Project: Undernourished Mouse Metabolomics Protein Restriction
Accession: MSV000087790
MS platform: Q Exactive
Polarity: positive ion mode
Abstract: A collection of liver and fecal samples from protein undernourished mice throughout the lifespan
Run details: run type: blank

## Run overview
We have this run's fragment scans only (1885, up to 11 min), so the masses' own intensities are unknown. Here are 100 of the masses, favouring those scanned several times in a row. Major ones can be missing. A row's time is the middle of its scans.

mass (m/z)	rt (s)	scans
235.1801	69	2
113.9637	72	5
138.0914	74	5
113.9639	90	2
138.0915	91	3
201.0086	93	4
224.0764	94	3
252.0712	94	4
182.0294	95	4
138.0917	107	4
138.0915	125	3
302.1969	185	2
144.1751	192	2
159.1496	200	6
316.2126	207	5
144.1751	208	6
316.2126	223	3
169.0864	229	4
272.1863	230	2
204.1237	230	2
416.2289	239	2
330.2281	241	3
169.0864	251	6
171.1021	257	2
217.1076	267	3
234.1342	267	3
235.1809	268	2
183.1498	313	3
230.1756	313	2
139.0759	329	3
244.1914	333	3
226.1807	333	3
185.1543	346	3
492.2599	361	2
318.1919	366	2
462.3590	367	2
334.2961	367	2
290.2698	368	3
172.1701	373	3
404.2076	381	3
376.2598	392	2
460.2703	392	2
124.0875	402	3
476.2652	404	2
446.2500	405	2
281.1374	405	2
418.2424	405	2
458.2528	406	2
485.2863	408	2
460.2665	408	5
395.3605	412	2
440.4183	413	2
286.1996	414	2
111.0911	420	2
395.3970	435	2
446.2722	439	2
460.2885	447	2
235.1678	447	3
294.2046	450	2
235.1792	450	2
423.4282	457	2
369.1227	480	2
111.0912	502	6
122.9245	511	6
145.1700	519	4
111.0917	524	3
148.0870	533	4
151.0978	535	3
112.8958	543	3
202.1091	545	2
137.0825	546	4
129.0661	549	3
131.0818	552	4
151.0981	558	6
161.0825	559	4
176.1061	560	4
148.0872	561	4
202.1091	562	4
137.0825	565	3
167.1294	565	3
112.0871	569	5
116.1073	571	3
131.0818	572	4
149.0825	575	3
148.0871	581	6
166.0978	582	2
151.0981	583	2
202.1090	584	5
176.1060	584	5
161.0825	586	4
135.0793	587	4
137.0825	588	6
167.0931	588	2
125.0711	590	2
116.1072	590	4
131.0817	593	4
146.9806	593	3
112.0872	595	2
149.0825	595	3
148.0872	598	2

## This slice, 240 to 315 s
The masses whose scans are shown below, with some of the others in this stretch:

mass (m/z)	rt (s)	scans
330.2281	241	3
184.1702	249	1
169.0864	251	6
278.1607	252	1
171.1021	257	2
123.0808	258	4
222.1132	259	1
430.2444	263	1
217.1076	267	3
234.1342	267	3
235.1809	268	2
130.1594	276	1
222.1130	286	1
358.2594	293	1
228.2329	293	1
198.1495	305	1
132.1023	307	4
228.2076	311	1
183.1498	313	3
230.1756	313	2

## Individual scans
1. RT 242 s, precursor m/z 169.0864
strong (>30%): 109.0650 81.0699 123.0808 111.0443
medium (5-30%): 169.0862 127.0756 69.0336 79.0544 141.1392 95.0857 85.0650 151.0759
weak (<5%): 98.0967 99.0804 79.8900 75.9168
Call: Likely formula C9H12O3 ([M+H]+, ion C9H13O3+).
Ranked candidates for C9H12O3 [M+H]+: 3-methyl-2-(3-oxobutyl)-2H-furan-5-one, CC(=O)CCC1OC(=O)C=C1C 40% | 3,5-dimethyl-5-(2-oxopropyl)furan-2-one, CC(=O)CC1(C)C=C(C)C(=O)O1 10% | CC(=O)CCC1=C(C)COC1=O (in silico) 5% | none of these 45%
Assigned peaks: 69.0336: C4H5O+ loss of C5H8O2 | 79.0544: C6H7+ loss of C3H6O3 | 81.0699: C6H9+ loss of C3H4O3 | 85.0650: C5H9O+ loss of C4H4O2 | 95.0857: C7H11+ loss of C2H2O3 | 99.0804: C6H11O+ loss of C3H2O2 | 109.0650: C7H9O+ loss of C2H4O2 | 111.0443: C6H7O2+ loss of C3H6O | 123.0808: C8H11O+ loss of CH2O2 | 127.0756: C7H11O2+ loss of C2H2O | 151.0759: C9H11O2+ loss of H2O | 169.0862: C9H13O3+ precursor

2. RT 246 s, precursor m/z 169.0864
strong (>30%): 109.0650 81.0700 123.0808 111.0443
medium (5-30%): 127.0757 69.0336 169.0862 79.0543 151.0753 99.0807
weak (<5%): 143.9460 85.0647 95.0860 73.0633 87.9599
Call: Likely formula C9H12O3 ([M+H]+, ion C9H13O3+).
Ranked candidates for C9H12O3 [M+H]+: 3-methyl-2-(3-oxobutyl)-2H-furan-5-one, CC(=O)CCC1OC(=O)C=C1C 40% | 3,5-dimethyl-5-(2-oxopropyl)furan-2-one, CC(=O)CC1(C)C=C(C)C(=O)O1 10% | CC(=O)CCC1=C(C)COC1=O (in silico) 5% | none of these 45%
Assigned peaks: 69.0336: C4H5O+ loss of C5H8O2 | 79.0543: C6H7+ loss of C3H6O3 | 81.0700: C6H9+ loss of C3H4O3 | 99.0807: C6H11O+ loss of C3H2O2 | 109.0650: C7H9O+ loss of C2H4O2 | 111.0443: C6H7O2+ loss of C3H6O | 123.0808: C8H11O+ loss of CH2O2 | 127.0757: C7H11O2+ loss of C2H2O | 151.0753: C9H11O2+ loss of H2O | 169.0862: C9H13O3+ precursor

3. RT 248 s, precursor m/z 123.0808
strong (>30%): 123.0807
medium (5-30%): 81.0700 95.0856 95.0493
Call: Likely formula C8H10O ([M+H]+, ion C8H11O+).
Ranked candidates for C8H10O [M+H]+: bicyclo[4.2.0]oct-2-en-7-one, O=C1CC2C=CCCC12 15% | 3,3a,4,5-tetrahydro-1H-pentalen-2-one, O=C1CC2=CCCC2C1 8% | octa-1,3,6-trien-1-one, CC=CCC=CC=C=O 6% | none of these 71%
Assigned peaks: 81.0700: C6H9+ loss of C2H2O | 95.0493: C6H7O+ loss of C2H4 | 95.0856: C7H11+ loss of CO | 123.0807: C8H11O+ precursor

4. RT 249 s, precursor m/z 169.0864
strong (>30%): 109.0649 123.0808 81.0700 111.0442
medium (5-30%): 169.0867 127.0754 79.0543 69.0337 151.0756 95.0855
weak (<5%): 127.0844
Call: Likely formula C9H12O3 ([M+H]+, ion C9H13O3+).
Ranked candidates for C9H12O3 [M+H]+: 3-methyl-2-(3-oxobutyl)-2H-furan-5-one, CC(=O)CCC1OC(=O)C=C1C 40% | 3,5-dimethyl-5-(2-oxopropyl)furan-2-one, CC(=O)CC1(C)C=C(C)C(=O)O1 10% | CC(=O)CCC1=C(C)COC1=O (in silico) 5% | none of these 45%
Assigned peaks: 69.0337: C4H5O+ loss of C5H8O2 | 79.0543: C6H7+ loss of C3H6O3 | 81.0700: C6H9+ loss of C3H4O3 | 95.0855: C7H11+ loss of C2H2O3 | 109.0649: C7H9O+ loss of C2H4O2 | 111.0442: C6H7O2+ loss of C3H6O | 123.0808: C8H11O+ loss of CH2O2 | 127.0754: C7H11O2+ loss of C2H2O | 151.0756: C9H11O2+ loss of H2O | 169.0867: C9H13O3+ precursor

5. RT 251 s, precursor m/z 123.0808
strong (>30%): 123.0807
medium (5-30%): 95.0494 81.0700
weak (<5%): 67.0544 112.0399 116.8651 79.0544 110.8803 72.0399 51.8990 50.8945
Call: Ion formula C8H11O+; adduct and structure open.
Ranked candidates for C8H10O [M+H]+: 5-methylbicyclo[3.2.0]hept-3-en-2-one, CC12C=CC(=O)C1CC2 10% | 1-ethynyl-7-oxabicyclo[2.2.1]heptane, C#CC12CCC(CC1)O2 8% | bicyclo[4.2.0]oct-2-en-7-one, O=C1CC2C=CCCC12 8% | none of these 74%
Assigned peaks: 67.0544: C5H7+ loss of C3H4O | 79.0544: C6H7+ loss of C2H4O | 81.0700: C6H9+ loss of C2H2O | 95.0494: C6H7O+ loss of C2H4 | 123.0807: C8H11O+ precursor

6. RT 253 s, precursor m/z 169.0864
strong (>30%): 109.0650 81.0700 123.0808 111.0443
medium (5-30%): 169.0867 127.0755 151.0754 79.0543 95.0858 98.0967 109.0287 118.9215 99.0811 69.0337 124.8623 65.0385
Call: Likely formula C9H12O3 ([M+H]+, ion C9H13O3+).
Ranked candidates for C9H12O3 [M+H]+: 3-methyl-2-(3-oxobutyl)-2H-furan-5-one, CC(=O)CCC1OC(=O)C=C1C 40% | 3,5-dimethyl-5-(2-oxopropyl)furan-2-one, CC(=O)CC1(C)C=C(C)C(=O)O1 10% | CC(=O)CCC1=C(C)COC1=O (in silico) 5% | none of these 45%
Assigned peaks: 65.0385: C5H5+ loss of C4H8O3 | 69.0337: C4H5O+ loss of C5H8O2 | 79.0543: C6H7+ loss of C3H6O3 | 81.0700: C6H9+ loss of C3H4O3 | 95.0858: C7H11+ loss of C2H2O3 | 99.0811: C6H11O+ loss of C3H2O2 | 109.0287: C6H5O2+ loss of C3H8O | 109.0650: C7H9O+ loss of C2H4O2 | 111.0443: C6H7O2+ loss of C3H6O | 123.0808: C8H11O+ loss of CH2O2 | 127.0755: C7H11O2+ loss of C2H2O | 151.0754: C9H11O2+ loss of H2O | 169.0867: C9H13O3+ precursor

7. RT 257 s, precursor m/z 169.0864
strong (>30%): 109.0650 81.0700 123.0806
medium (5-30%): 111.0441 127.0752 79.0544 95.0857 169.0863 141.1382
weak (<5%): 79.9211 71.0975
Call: Likely formula C9H12O3 ([M+H]+, ion C9H13O3+).
Ranked candidates for C9H12O3 [M+H]+: 3-methyl-2-(3-oxobutyl)-2H-furan-5-one, CC(=O)CCC1OC(=O)C=C1C 27% | 3,5-dimethyl-5-(2-oxopropyl)furan-2-one, CC(=O)CC1(C)C=C(C)C(=O)O1 14% | CC(=O)CCC1=C(C)COC1=O (in silico) 5% | none of these 54%
Assigned peaks: 79.0544: C6H7+ loss of C3H6O3 | 81.0700: C6H9+ loss of C3H4O3 | 95.0857: C7H11+ loss of C2H2O3 | 109.0650: C7H9O+ loss of C2H4O2 | 111.0441: C6H7O2+ loss of C3H6O | 123.0806: C8H11O+ loss of CH2O2 | 127.0752: C7H11O2+ loss of C2H2O | 169.0863: C9H13O3+ precursor

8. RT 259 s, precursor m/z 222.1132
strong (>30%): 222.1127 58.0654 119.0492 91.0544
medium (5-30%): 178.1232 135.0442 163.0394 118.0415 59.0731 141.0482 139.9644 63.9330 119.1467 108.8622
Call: Ion formula C12H16NO3+; adduct and structure open.
Assigned peaks: 58.0654: C3H8N+ loss of C9H8O3 | 91.0544: C7H7+ loss of C5H9NO3 | 119.0492: C8H7O+ loss of C4H9NO2 | 135.0442: C8H7O2+ loss of C4H9NO | 163.0394: C9H7O3+ loss of C3H9N | 178.1232: C11H16NO+ loss of CO2 | 222.1127: C12H16NO3+ precursor

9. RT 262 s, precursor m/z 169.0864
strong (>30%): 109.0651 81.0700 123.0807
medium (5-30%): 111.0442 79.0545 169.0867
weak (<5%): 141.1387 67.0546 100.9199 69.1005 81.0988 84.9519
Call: Likely formula C9H12O3 ([M+H]+, ion C9H13O3+).
Ranked candidates for C9H12O3 [M+H]+: 3-methyl-2-(3-oxobutyl)-2H-furan-5-one, CC(=O)CCC1OC(=O)C=C1C 40% | 3,5-dimethyl-5-(2-oxopropyl)furan-2-one, CC(=O)CC1(C)C=C(C)C(=O)O1 10% | CC(=O)CCC1=C(C)COC1=O (in silico) 5% | none of these 45%
Assigned peaks: 67.0546: C5H7+ loss of C4H6O3 | 79.0545: C6H7+ loss of C3H6O3 | 81.0700: C6H9+ loss of C3H4O3 | 109.0651: C7H9O+ loss of C2H4O2 | 111.0442: C6H7O2+ loss of C3H6O | 123.0807: C8H11O+ loss of CH2O2 | 169.0867: C9H13O3+ precursor

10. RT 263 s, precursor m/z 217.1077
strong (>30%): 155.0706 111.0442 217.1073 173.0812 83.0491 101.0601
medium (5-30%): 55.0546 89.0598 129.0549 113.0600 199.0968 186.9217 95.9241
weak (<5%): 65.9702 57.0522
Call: Ion formula C10H17O5+; adduct and structure open.
Assigned peaks: 55.0546: C4H7+ loss of C6H10O5 | 83.0491: C5H7O+ loss of C5H10O4 | 89.0598: C4H9O2+ loss of C6H8O3 | 101.0601: C5H9O2+ loss of C5H8O3 | 111.0442: C6H7O2+ loss of C4H10O3 | 113.0600: C6H9O2+ loss of C4H8O3 | 129.0549: C6H9O3+ loss of C4H8O2 | 155.0706: C8H11O3+ loss of C2H6O2 | 173.0812: C8H13O4+ loss of C2H4O | 199.0968: C10H15O4+ loss of H2O | 217.1073: C10H17O5+ precursor

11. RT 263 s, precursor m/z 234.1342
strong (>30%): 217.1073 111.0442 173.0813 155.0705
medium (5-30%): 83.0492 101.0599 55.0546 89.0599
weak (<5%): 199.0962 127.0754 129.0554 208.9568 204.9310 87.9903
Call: Ion formula C10H20NO5+; adduct and structure open.
Assigned peaks: 55.0546: C4H7+ loss of C6H13NO5 | 83.0492: C5H7O+ loss of C5H13NO4 | 89.0599: C4H9O2+ loss of C6H11NO3 | 101.0599: C5H9O2+ loss of C5H11NO3 | 111.0442: C6H7O2+ | 155.0705: C8H11O3+ | 173.0813: C8H13O4+ loss of C2H7NO | 199.0962: C10H15O4+ loss of H2O + NH3 | 217.1073: C10H17O5+ loss of NH3

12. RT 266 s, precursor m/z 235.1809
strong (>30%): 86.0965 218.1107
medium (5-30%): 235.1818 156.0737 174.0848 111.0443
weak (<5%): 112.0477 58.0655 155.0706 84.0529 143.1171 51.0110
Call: Likely formula C14H22N2O ([M+H]+, ion C14H23N2O+). Likely class: Benzene and substituted derivatives.
Assigned peaks: 86.0965: C5H12N+ loss of C9H11NO | 235.1818: C14H23N2O+ precursor

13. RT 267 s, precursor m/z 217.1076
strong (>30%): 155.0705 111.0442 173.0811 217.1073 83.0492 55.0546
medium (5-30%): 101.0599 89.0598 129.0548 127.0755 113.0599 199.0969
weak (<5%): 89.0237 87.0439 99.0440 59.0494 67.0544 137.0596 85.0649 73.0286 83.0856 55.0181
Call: Ion formula C10H17O5+; adduct and structure open.
Assigned peaks: 55.0546: C4H7+ loss of C6H10O5 | 83.0492: C5H7O+ loss of C5H10O4 | 87.0439: C4H7O2+ loss of C6H10O3 | 89.0237: C3H5O3+ loss of C7H12O2 | 89.0598: C4H9O2+ loss of C6H8O3 | 101.0599: C5H9O2+ loss of C5H8O3 | 111.0442: C6H7O2+ loss of C4H10O3 | 113.0599: C6H9O2+ loss of C4H8O3 | 127.0755: C7H11O2+ loss of C3H6O3 | 129.0548: C6H9O3+ loss of C4H8O2 | 155.0705: C8H11O3+ loss of C2H6O2 | 173.0811: C8H13O4+ loss of C2H4O | 199.0969: C10H15O4+ loss of H2O | 217.1073: C10H17O5+ precursor

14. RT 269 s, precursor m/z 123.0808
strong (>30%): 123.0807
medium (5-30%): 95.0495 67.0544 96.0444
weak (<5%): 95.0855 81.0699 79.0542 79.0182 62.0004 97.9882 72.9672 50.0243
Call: Likely formula C8H10O ([M+H]+, ion C8H11O+).
Ranked candidates for C8H10O [M+H]+: 4-Ethylphenol, CCc1ccc(O)cc1 33% | 2-Ethylphenol, CCc1ccccc1O 5% | 3-Ethylphenol, CCc1cccc(O)c1 5% | none of these 57%
Assigned peaks: 67.0544: C5H7+ loss of C3H4O | 79.0182: C5H3O+ loss of C3H8 | 79.0542: C6H7+ loss of C2H4O | 81.0699: C6H9+ loss of C2H2O | 95.0495: C6H7O+ loss of C2H4 | 95.0855: C7H11+ loss of CO | 123.0807: C8H11O+ precursor

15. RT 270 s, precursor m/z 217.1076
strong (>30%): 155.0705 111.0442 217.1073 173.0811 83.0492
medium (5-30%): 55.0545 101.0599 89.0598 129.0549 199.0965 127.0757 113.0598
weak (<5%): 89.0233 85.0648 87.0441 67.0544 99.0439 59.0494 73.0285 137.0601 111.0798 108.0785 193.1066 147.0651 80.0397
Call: Ion formula C10H17O5+; adduct and structure open.
Assigned peaks: 55.0545: C4H7+ loss of C6H10O5 | 83.0492: C5H7O+ loss of C5H10O4 | 89.0598: C4H9O2+ loss of C6H8O3 | 101.0599: C5H9O2+ loss of C5H8O3 | 111.0442: C6H7O2+ loss of C4H10O3 | 113.0598: C6H9O2+ loss of C4H8O3 | 127.0757: C7H11O2+ loss of C3H6O3 | 129.0549: C6H9O3+ loss of C4H8O2 | 155.0705: C8H11O3+ loss of C2H6O2 | 173.0811: C8H13O4+ loss of C2H4O | 199.0965: C10H15O4+ loss of H2O | 217.1073: C10H17O5+ precursor

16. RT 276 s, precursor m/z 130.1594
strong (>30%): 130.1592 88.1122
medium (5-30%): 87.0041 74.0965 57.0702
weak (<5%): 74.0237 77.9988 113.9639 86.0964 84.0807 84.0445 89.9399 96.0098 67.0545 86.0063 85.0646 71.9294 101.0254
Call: Ion formula C8H20N+; adduct and structure open. Likely class: Organonitrogen compounds.
Assigned peaks: 57.0702: C4H9+ loss of C4H11N | 74.0965: C4H12N+ loss of C4H8 | 88.1122: C5H14N+ loss of C3H6 | 130.1592: C8H20N+ precursor

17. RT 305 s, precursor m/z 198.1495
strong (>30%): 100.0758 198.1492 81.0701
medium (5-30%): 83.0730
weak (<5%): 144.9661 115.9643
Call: Ion formula C11H20NO2+; adduct and structure open.
Assigned peaks: 81.0701: C6H9+ loss of C5H11NO2 | 100.0758: C5H10NO+ loss of C6H10O | 198.1492: C11H20NO2+ precursor

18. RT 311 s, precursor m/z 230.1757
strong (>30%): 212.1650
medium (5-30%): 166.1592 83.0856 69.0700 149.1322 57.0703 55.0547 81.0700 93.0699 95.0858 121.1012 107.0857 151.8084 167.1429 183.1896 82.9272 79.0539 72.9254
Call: Likely formula C12H23NO3 ([M+H]+, ion C12H24NO3+). Likely class: Fatty Acyls.
Ranked candidates for C12H23NO3 [M+H]+: 12-amino-12-oxododecanoic acid, NC(=O)CCCCCCCCCCC(=O)O (in silico) 21% | none of these 79%
Assigned peaks: 55.0547: C4H7+ loss of C8H17NO3 | 57.0703: C4H9+ loss of C8H15NO3 | 69.0700: C5H9+ loss of C7H15NO3 | 79.0539: C6H7+ | 81.0700: C6H9+ loss of C6H15NO3 | 83.0856: C6H11+ loss of C6H13NO3 | 93.0699: C7H9+ | 95.0858: C7H11+ loss of C5H13NO3 | 107.0857: C8H11+ | 121.1012: C9H13+ | 149.1322: C11H17+ | 166.1592: C11H20N+ loss of CH2O2 + H2O | 167.1429: C11H19O+ loss of CH5NO2 | 212.1650: C12H22NO2+ loss of H2O

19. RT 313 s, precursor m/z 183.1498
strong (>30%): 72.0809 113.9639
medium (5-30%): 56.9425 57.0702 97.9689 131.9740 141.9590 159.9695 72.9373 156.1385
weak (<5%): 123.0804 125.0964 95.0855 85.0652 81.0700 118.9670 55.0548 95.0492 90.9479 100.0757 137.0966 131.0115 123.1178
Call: Likely formula C10H18N2O ([M+H]+, ion C10H19N2O+).
Assigned peaks: 57.0702: C4H9+ loss of C6H10N2O | 72.0809: C4H10N+ loss of C6H9NO | 123.0804: C8H11O+ loss of C2H8N2 | 156.1385: C9H18NO+ loss of HCN

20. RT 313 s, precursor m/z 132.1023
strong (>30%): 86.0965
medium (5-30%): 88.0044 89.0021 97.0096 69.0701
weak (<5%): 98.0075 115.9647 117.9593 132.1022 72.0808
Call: Likely formula C6H13NO2 ([M+H]+, ion C6H14NO2+). Likely class: Carboxylic acids and derivatives.
Ranked candidates for C6H13NO2 [M+H]+: Leucine, CC(C)CC(N)C(=O)O 13% | Isoleucine, CCC(C)C(N)C(=O)O 6% | Norleucine, CCCCC(N)C(=O)O 4% | none of these 77%
Assigned peaks: 69.0701: C5H9+ loss of CH5NO2 | 86.0965: C5H12N+ loss of CH2O2 | 132.1022: C6H14NO2+ precursor

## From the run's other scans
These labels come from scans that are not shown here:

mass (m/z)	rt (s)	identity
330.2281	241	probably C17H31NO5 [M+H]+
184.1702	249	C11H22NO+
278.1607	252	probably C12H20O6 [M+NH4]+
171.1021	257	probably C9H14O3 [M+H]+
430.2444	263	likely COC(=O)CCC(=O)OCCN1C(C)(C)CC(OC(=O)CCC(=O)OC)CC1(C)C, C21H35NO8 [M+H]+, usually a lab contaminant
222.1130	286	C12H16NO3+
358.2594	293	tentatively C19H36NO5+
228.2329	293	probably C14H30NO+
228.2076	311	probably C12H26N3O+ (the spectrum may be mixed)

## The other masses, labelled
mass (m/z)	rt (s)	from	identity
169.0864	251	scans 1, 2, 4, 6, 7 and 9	probably C9H12O3 [M+H]+
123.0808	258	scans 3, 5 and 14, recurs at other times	probably C8H10O [M+H]+ (perhaps background, or a peak's tail)
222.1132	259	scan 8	C12H16NO3+
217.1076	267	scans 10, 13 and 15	C10H17O5+
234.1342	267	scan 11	C10H20NO5+
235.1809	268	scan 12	probably C14H22N2O [M+H]+
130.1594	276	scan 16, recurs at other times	C8H20N+ (perhaps background, or a peak's tail)
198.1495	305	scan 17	C11H20NO2+
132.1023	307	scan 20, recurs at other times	probably C6H13NO2 [M+H]+ (perhaps background, or a peak's tail)
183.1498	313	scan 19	probably C10H18N2O [M+H]+
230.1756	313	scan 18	probably C12H23NO3 [M+H]+